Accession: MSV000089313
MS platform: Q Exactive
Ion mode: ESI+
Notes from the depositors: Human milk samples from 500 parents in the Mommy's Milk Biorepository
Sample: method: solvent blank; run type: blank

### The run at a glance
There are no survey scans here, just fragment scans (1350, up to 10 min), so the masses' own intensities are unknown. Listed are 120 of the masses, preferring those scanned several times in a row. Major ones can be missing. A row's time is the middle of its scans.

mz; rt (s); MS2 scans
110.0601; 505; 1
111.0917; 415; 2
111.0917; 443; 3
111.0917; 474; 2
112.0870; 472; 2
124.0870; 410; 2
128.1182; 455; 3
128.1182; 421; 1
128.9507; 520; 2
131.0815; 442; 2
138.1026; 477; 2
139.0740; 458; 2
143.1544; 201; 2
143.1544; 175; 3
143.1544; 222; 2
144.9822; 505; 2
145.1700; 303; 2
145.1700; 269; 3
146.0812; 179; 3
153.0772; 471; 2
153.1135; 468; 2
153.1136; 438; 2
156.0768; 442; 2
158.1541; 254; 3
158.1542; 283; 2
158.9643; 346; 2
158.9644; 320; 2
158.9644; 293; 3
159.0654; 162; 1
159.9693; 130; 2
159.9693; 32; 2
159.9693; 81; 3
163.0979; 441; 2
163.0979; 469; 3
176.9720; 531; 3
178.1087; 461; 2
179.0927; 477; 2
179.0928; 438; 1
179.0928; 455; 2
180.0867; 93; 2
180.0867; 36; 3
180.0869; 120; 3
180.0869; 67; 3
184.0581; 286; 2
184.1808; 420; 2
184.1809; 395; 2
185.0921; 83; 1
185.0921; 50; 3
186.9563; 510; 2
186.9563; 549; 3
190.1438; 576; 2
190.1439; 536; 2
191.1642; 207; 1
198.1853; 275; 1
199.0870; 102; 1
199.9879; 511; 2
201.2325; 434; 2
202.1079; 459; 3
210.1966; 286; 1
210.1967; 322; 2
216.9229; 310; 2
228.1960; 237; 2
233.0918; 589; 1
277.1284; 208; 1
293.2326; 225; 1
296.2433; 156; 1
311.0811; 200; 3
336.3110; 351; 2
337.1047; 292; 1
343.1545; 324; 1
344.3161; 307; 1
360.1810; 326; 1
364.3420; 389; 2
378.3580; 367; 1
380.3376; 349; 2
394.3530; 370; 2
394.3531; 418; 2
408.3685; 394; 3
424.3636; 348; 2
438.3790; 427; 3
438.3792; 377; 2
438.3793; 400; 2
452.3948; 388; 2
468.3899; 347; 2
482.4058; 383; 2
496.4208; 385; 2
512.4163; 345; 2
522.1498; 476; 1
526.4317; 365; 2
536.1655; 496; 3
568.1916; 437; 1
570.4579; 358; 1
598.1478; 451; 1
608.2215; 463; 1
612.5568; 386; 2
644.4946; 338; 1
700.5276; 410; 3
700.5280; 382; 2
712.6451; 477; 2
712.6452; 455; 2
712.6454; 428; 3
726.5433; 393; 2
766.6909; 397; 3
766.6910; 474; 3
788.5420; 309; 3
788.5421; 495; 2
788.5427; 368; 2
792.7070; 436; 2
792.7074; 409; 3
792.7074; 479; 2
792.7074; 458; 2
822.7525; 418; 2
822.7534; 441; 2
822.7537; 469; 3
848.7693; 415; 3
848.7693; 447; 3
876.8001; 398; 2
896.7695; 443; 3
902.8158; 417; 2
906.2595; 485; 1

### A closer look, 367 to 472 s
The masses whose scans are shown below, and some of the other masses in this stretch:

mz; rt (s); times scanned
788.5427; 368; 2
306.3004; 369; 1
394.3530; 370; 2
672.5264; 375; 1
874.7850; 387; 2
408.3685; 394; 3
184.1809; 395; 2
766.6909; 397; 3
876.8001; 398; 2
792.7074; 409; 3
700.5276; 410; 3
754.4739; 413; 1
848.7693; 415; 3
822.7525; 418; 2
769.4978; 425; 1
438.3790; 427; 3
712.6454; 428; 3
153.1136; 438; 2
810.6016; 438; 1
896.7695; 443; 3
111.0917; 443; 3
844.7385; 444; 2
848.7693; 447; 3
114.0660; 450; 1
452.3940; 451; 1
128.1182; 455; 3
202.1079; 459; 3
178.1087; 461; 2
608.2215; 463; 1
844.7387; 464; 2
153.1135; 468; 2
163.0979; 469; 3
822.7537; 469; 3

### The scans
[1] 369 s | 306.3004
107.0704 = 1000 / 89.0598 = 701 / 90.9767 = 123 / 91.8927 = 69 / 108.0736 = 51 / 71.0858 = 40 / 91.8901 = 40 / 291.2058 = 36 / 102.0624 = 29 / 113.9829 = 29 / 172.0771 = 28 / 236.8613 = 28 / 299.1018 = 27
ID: The ion is C17H40NO3+. This ion alone may not settle the call. (p = 0.97).
Assigned peaks:
- m/z 107.0704 C4H11O3+

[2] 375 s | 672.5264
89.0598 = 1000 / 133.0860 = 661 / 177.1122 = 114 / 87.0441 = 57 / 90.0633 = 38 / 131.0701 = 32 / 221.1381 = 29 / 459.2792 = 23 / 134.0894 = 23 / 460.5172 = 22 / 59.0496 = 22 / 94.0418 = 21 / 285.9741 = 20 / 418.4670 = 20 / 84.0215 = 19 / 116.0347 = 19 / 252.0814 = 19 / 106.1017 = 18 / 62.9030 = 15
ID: C34H74NO11+; most likely C34H70O11 as [M+NH4]+. No structure assigned. (p = 0.91). Likely class: Organooxygen compounds.
Ranked candidates for C34H70O11 [M+NH4]+:
- CCCCCCCCCCCCCCOCCOCCOCCOCCOCCOCCOCCOCCOCCOCCO (0.28)
- CCCCCCCCCCCCC(C)OCCOCCOCCOCCOCCOCCOCCOCCOCCOCCO (in silico) (0.05)
- not listed (0.67)
Assigned peaks:
- m/z 177.1122 C8H17O4+
- m/z 133.0860 C6H13O3+
- m/z 89.0598 C4H9O2+
- m/z 87.0441 C4H7O2+

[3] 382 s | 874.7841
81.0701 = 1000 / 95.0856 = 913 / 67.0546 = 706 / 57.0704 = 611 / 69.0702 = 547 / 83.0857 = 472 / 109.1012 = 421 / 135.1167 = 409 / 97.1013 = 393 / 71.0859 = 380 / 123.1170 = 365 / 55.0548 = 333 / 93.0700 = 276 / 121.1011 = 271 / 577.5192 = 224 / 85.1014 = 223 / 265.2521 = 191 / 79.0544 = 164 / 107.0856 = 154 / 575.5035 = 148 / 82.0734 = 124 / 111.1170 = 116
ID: The ion is C55H104NO6+. (p = 0.93).
Assigned peaks:
- m/z 577.5192 C37H69O4+
- m/z 575.5035 C37H67O4+
- m/z 265.2521 C18H33O+
- m/z 135.1167 C10H15+
- m/z 123.1170 C9H15+
- m/z 121.1011 C9H13+
- m/z 111.1170 C8H15+
- m/z 109.1012 C8H13+
- m/z 107.0856 C8H11+
- m/z 97.1013 C7H13+
- m/z 95.0856 C7H11+
- m/z 93.0700 C7H9+
- m/z 85.1014 C6H13+
- m/z 83.0857 C6H11+
- m/z 81.0701 C6H9+
- m/z 79.0544 C6H7+
- m/z 71.0859 C5H11+
- m/z 69.0702 C5H9+
- m/z 67.0546 C5H7+
- m/z 57.0704 C4H9+
- m/z 55.0548 C4H7+

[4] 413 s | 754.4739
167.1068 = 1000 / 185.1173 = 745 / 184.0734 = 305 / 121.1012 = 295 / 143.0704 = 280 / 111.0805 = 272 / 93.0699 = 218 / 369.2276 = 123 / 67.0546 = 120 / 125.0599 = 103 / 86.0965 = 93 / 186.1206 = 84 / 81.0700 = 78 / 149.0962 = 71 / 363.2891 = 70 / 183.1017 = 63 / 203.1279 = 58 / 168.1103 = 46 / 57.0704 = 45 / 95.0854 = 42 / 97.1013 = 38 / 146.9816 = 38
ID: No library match. No formula scored well. Small ions: 149.0962 C10H13O+, 143.0704 C7H11O3+, 125.0599 C7H9O2+, 121.1012 C9H13+, 111.0805 C7H11O+, 93.0699 C7H9+, 86.0965 C5H12N+, 81.0700 C6H9+, 67.0546 C5H7+.

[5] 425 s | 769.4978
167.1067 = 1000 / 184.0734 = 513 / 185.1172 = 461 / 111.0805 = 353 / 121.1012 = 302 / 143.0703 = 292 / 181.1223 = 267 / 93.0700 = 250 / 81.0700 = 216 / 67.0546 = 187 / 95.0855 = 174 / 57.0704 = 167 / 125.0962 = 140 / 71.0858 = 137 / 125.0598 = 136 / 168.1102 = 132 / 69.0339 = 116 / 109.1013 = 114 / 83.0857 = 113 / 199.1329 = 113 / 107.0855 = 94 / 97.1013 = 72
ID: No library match. No formula scored well. Small ions: 143.0703 C7H11O3+, 125.0962 C8H13O+, 125.0598 C7H9O2+, 121.1012 C9H13+, 111.0805 C7H11O+, 109.1013 C8H13+, 107.0855 C8H11+, 97.1013 C7H13+, 95.0855 C7H11+, 93.0700 C7H9+, 83.0857 C6H11+, 81.0700 C6H9+, 71.0858 C5H11+, 69.0339 C4H5O+, 67.0546 C5H7+, 57.0704 C4H9+.

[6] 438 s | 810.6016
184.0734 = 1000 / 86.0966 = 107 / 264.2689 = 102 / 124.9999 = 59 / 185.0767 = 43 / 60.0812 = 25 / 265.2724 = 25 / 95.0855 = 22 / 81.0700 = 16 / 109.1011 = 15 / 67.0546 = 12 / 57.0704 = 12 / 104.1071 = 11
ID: Fragments are those of a phosphatidylcholine. Mass fits PC 38:4, C46H84NO8P, as [M+H]+. Only the total of carbons and double bonds is known.
Assigned peaks:
- m/z 264.2689 C18H34N+
- m/z 184.0734 C5H15NO4P+
- m/z 124.9999 C2H6O4P+
- m/z 86.0966 C5H12N+

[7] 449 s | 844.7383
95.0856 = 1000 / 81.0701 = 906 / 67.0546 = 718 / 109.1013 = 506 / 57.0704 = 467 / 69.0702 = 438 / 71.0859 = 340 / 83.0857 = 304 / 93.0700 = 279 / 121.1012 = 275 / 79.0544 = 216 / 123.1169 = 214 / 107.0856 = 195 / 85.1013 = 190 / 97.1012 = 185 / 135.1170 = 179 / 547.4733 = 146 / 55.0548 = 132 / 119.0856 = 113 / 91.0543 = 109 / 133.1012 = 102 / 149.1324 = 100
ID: The ion is C51H99NNaO6+. This ion alone may not settle the call. (p = 0.91).
Assigned peaks:
- m/z 547.4733 C35H63O4+
- m/z 149.1324 C11H17+
- m/z 135.1170 C10H15+
- m/z 133.1012 C10H13+
- m/z 123.1169 C9H15+
- m/z 121.1012 C9H13+
- m/z 119.0856 C9H11+
- m/z 109.1013 C8H13+
- m/z 107.0856 C8H11+
- m/z 97.1012 C7H13+
- m/z 95.0856 C7H11+
- m/z 93.0700 C7H9+
- m/z 91.0543 C7H7+
- m/z 85.1013 C6H13+
- m/z 83.0857 C6H11+
- m/z 81.0701 C6H9+
- m/z 79.0544 C6H7+
- m/z 71.0859 C5H11+
- m/z 69.0702 C5H9+
- m/z 67.0546 C5H7+
- m/z 57.0704 C4H9+
- m/z 55.0548 C4H7+

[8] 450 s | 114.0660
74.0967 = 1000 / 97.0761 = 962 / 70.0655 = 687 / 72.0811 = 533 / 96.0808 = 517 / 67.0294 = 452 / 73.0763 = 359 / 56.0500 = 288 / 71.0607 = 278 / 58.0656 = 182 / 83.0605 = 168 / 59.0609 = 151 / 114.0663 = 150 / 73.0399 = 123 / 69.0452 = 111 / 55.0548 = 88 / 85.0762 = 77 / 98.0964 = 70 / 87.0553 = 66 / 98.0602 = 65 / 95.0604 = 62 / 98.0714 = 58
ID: C4H8N3O+; most likely C4H7N3O as [M+H]+. No structure assigned.

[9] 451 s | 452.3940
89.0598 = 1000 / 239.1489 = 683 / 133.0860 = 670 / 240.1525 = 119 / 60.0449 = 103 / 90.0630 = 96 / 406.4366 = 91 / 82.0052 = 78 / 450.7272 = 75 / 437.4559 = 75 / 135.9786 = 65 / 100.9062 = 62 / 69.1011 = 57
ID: Likely CCCCCCCCCCCCCCOCCOCCOCCOCCOCCO or a close isomer (C24H50O6, [M+NH4]+). (p = 0.72).
Assigned peaks:
- m/z 239.1489 C10H23O6+

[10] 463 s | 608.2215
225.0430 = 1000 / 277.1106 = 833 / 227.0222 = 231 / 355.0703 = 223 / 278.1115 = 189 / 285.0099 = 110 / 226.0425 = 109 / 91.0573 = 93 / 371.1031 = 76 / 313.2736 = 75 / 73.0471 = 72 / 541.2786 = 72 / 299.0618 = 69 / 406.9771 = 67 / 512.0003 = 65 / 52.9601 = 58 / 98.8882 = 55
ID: Reads as siloxane background ion. (p = 0.95)

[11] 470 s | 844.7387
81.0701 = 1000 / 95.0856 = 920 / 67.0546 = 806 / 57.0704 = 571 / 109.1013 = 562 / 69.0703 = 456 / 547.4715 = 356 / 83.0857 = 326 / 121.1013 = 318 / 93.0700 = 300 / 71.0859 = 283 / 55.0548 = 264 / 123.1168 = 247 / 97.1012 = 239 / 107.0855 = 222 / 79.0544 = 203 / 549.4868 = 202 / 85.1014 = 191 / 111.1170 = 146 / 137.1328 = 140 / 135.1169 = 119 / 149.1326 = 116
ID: The ion is C51H99NNaO6+. This ion alone may not settle the call. (p = 0.92).
Assigned peaks:
- m/z 149.1326 C11H17+
- m/z 137.1328 C10H17+
- m/z 135.1169 C10H15+
- m/z 123.1168 C9H15+
- m/z 121.1013 C9H13+
- m/z 111.1170 C8H15+
- m/z 109.1013 C8H13+
- m/z 107.0855 C8H11+
- m/z 97.1012 C7H13+
- m/z 95.0856 C7H11+
- m/z 93.0700 C7H9+
- m/z 85.1014 C6H13+
- m/z 83.0857 C6H11+
- m/z 81.0701 C6H9+
- m/z 79.0544 C6H7+
- m/z 71.0859 C5H11+
- m/z 69.0703 C5H9+
- m/z 67.0546 C5H7+
- m/z 57.0704 C4H9+
- m/z 55.0548 C4H7+

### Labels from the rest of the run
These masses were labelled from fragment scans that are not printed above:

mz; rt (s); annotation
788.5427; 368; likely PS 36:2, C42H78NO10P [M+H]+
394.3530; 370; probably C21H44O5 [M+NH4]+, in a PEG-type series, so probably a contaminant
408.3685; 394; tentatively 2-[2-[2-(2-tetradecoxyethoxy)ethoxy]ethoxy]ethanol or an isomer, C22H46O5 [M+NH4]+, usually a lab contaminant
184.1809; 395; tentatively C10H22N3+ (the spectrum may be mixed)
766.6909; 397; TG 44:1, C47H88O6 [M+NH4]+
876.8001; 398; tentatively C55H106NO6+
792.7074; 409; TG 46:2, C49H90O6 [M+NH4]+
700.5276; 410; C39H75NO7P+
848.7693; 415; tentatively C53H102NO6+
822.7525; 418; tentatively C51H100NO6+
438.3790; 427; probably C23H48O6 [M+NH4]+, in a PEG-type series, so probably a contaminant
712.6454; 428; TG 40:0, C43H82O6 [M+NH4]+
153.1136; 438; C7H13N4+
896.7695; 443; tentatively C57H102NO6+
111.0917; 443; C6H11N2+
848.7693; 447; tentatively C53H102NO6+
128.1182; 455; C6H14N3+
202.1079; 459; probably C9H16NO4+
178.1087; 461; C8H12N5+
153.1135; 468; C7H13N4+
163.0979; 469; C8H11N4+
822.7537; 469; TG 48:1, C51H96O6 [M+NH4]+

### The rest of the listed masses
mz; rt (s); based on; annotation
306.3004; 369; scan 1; probably C17H40NO3+, in a PEG-type series, so probably a contaminant
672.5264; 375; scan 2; probably C34H70O11 [M+NH4]+
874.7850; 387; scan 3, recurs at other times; C55H104NO6+ (perhaps background, or a peak's tail)
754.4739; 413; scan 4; unknown
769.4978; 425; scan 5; unknown
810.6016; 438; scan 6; PC 38:4, C46H84NO8P [M+H]+
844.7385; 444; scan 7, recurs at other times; probably C51H99NNaO6+ (perhaps background, or a peak's tail)
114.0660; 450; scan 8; probably C4H7N3O [M+H]+
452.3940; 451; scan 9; likely CCCCCCCCCCCCCCOCCOCCOCCOCCOCCO or an isomer, C24H50O6 [M+NH4]+, usually a lab contaminant
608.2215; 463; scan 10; probably a siloxane background ion
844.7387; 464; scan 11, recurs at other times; probably C51H99NNaO6+ (perhaps background, or a peak's tail)